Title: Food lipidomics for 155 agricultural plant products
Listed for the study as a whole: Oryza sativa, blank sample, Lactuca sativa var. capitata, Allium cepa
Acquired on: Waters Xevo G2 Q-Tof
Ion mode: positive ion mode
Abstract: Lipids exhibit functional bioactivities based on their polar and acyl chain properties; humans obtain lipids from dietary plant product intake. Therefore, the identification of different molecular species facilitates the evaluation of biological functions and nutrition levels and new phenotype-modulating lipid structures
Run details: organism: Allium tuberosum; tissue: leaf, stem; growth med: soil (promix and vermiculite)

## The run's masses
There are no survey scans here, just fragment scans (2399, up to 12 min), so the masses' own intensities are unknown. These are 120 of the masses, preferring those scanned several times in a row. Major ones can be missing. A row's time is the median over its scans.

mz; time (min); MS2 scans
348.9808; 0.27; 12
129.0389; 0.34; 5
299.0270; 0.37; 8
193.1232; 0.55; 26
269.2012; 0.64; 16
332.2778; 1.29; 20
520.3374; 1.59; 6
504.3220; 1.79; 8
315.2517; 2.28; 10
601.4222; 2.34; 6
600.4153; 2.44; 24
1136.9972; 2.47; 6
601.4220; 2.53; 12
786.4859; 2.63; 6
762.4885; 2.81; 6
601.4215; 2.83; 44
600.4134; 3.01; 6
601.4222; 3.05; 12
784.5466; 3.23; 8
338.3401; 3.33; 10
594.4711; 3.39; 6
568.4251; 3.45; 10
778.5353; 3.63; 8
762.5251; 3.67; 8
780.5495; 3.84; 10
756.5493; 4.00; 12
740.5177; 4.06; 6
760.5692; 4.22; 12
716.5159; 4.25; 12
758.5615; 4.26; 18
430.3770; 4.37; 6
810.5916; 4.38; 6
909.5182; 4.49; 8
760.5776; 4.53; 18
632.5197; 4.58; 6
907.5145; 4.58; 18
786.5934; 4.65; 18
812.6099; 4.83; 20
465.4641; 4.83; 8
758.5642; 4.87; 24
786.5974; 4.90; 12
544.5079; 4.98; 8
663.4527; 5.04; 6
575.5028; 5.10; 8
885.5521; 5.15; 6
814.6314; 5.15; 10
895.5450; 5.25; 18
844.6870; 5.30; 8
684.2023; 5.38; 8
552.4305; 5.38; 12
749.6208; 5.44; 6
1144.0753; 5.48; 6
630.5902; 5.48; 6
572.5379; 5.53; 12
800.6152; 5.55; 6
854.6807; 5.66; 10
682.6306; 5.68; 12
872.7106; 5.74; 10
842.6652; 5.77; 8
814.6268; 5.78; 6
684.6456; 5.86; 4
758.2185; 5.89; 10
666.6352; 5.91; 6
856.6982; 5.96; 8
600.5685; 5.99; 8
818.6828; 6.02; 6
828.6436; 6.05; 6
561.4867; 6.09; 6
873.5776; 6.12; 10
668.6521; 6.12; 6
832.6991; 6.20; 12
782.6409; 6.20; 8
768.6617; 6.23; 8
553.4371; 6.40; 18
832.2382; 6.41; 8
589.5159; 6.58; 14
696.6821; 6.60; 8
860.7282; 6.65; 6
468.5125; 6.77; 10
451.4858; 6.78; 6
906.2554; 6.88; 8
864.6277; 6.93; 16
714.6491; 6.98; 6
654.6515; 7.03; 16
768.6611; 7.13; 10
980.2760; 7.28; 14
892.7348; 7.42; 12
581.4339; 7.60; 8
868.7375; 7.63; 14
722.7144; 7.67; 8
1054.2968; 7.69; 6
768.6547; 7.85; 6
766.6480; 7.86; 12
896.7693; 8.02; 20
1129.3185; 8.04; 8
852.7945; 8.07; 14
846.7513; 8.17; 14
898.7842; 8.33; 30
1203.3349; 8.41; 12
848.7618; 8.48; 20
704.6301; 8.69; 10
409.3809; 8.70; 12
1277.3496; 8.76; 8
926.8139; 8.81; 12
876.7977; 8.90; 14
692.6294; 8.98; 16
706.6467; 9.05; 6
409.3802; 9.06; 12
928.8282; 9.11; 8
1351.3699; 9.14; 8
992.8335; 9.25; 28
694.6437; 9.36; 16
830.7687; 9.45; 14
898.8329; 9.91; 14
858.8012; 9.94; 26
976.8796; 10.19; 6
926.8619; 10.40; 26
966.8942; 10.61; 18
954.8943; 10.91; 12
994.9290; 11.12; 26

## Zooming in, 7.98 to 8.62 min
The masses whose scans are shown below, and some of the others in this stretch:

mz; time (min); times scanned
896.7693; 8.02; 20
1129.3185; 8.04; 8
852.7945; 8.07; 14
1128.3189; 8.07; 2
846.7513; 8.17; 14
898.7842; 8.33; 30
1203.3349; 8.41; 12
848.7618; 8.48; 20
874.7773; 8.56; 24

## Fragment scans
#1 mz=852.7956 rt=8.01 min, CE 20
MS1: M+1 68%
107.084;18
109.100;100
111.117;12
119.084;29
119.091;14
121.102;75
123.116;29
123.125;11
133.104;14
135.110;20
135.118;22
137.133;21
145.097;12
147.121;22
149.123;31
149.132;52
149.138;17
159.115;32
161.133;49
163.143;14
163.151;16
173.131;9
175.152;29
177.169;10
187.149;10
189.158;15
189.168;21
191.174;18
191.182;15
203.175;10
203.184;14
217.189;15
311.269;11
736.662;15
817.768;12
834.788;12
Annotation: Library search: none. Formula: undetermined. Losses from the precursor: H2O to 834.788, H2O + NH3 to 817.768. Small ions: 149.138 C5H17N4O+, 135.118 C10H15+, 111.117 C8H15+.

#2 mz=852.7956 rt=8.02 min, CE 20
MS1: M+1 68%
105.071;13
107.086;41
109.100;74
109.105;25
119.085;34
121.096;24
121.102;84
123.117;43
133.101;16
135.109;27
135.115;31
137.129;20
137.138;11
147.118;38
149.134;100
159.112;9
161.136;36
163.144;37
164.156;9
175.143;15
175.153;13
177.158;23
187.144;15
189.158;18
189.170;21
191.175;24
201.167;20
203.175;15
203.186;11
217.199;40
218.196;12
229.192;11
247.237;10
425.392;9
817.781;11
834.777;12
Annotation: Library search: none. Formula: undetermined. Small ions: 149.134 C11H17+, 107.086 C8H11+.

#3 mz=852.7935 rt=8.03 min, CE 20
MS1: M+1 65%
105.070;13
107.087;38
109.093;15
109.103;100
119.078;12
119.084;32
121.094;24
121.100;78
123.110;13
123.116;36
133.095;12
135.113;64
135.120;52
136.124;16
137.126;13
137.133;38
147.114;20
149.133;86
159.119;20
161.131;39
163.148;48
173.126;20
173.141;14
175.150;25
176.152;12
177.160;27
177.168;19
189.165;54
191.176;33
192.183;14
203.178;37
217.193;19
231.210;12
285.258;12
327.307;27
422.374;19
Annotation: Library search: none. Formula: undetermined. Small ions: 149.133 C11H17+, 137.133 C10H17+, 107.087 C8H11+.

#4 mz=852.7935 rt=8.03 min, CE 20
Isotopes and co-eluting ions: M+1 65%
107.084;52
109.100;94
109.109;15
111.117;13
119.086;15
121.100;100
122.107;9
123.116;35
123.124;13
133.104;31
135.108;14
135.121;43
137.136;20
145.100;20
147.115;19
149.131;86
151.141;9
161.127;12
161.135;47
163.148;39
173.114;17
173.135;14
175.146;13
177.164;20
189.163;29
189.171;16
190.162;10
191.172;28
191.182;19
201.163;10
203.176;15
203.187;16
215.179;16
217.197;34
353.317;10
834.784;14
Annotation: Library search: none. Formula: undetermined. Losses from the precursor: H2O to 834.784. Small ions: 111.117 C8H15+.

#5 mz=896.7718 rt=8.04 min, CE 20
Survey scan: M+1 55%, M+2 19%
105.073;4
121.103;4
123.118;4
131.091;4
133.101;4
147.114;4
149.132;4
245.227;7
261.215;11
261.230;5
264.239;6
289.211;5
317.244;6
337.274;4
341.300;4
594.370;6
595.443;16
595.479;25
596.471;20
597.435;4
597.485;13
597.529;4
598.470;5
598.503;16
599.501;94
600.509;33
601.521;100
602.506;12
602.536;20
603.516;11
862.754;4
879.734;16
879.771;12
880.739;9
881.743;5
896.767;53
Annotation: Best ion formula, uncertain: C57H102NO6+. Likely class: Glycerolipids.

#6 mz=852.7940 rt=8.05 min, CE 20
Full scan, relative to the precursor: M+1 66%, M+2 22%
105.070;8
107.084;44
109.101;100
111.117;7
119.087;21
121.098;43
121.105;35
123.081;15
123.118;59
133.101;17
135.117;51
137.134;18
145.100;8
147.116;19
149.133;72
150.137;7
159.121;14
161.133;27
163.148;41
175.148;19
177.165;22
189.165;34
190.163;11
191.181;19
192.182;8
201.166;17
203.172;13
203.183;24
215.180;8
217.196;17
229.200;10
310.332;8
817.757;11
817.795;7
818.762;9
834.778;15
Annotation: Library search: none. Formula: undetermined. Losses from the precursor: H2O + NH3 to 817.757. Small ions: 123.118 C9H15+, 111.117 C8H15+.

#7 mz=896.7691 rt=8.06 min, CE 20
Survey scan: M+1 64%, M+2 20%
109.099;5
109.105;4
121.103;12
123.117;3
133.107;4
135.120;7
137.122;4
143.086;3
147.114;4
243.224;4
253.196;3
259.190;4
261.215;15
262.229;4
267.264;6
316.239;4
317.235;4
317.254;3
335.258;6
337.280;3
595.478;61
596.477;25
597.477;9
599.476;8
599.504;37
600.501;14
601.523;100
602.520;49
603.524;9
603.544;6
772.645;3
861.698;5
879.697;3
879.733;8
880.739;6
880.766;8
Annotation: Ion formula C57H102NO6+; adduct and structure open. Likely class: Glycerolipids. A better scan would help confirm this.

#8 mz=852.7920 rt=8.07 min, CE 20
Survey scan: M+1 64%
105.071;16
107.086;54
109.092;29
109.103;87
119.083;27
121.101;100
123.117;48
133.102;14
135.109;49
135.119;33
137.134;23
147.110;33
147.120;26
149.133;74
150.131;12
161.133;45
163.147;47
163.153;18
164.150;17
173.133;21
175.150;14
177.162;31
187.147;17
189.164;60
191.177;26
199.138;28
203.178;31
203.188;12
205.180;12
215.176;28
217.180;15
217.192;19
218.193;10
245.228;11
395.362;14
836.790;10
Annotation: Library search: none. Formula: undetermined. Small ions: 149.133 C11H17+, 137.134 C10H17+, 109.103 C8H13+.

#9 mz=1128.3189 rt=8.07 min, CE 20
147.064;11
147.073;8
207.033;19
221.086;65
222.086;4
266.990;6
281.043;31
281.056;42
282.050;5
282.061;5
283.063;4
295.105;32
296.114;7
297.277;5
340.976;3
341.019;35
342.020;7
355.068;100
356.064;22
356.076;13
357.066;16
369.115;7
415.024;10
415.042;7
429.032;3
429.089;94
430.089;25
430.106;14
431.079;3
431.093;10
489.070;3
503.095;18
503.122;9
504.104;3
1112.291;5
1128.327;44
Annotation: Likely siloxane background ion.

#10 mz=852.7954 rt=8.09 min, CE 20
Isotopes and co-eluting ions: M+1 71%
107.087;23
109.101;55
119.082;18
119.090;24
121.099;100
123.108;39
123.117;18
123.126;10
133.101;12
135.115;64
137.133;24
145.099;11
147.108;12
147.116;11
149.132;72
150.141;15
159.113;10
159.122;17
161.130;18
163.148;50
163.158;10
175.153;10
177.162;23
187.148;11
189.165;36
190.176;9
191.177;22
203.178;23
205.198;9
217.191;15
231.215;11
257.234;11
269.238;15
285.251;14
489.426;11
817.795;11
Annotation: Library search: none. Formula: undetermined. Small ions: 107.087 C8H11+.

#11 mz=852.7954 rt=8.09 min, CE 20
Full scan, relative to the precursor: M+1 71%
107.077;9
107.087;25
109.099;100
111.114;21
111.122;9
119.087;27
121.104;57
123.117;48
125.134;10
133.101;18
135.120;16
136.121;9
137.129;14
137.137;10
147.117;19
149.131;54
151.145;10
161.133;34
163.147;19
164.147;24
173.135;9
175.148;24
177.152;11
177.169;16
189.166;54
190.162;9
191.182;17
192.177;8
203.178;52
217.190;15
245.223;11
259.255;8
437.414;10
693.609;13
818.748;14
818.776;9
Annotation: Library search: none. Formula: undetermined. Small ions: 125.134 C9H17+, 107.087 C8H11+.

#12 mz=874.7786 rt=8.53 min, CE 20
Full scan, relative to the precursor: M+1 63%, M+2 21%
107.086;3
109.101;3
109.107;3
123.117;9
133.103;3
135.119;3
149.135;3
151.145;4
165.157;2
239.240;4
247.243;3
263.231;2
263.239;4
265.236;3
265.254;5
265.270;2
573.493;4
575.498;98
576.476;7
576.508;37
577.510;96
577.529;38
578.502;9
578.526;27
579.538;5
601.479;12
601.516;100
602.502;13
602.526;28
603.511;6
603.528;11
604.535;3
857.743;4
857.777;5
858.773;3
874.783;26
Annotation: Ion formula C55H104NO6+; adduct and structure open. Likely class: Glycerolipids.

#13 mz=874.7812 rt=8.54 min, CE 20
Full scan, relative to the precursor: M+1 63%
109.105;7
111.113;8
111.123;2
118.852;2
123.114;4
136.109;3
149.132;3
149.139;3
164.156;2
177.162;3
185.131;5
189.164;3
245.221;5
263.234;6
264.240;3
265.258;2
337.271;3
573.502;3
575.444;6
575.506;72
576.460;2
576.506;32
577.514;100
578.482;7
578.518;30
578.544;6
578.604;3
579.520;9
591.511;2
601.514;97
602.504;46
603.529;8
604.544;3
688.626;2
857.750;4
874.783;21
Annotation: Ion formula C55H104NO6+; adduct and structure open. Likely class: Glycerolipids.

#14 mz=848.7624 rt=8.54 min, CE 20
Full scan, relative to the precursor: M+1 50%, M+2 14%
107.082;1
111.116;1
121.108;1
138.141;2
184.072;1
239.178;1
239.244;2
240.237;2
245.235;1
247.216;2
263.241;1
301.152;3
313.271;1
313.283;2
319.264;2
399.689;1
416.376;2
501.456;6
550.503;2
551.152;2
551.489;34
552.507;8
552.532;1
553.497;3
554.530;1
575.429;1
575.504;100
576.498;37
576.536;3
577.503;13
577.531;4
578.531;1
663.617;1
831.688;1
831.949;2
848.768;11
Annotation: Ion formula C53H102NO6+; adduct and structure open. Likely class: Glycerolipids.

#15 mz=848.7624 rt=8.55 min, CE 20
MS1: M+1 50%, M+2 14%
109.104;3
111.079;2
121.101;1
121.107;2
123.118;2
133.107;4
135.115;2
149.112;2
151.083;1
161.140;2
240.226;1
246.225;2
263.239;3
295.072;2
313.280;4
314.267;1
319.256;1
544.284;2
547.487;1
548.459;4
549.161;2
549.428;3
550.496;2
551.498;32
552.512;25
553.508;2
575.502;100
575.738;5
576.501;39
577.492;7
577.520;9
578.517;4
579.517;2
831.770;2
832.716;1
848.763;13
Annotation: Ion formula C53H102NO6+; adduct and structure open. Likely class: Glycerolipids.

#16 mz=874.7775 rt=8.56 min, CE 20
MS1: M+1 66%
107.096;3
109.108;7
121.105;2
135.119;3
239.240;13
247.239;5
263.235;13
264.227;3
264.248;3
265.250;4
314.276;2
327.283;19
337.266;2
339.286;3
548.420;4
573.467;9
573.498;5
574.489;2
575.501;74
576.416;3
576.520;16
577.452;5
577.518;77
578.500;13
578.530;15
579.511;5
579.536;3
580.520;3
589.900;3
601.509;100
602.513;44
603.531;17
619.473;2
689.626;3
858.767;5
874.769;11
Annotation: Ion formula C55H104NO6+; adduct and structure open. Likely class: Glycerolipids.

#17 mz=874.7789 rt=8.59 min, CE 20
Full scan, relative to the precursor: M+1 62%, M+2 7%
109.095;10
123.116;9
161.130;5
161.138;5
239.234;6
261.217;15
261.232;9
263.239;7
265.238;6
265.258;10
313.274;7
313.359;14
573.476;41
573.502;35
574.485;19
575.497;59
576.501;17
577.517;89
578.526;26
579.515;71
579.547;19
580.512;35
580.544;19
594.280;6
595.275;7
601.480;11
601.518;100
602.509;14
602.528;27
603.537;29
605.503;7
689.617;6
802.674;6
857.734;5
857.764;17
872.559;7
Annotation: Ion formula C55H104NO6+; adduct and structure open. Likely class: Glycerolipids.

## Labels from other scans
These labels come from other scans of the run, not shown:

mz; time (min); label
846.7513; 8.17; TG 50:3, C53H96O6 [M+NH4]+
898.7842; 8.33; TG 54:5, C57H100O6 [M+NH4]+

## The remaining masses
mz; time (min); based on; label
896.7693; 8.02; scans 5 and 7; tentatively C57H102NO6+
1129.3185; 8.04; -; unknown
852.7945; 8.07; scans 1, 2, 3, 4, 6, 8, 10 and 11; unknown
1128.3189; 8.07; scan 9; probably a siloxane background ion
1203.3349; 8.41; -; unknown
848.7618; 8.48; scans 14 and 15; C53H102NO6+
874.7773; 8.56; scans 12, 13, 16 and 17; C55H104NO6+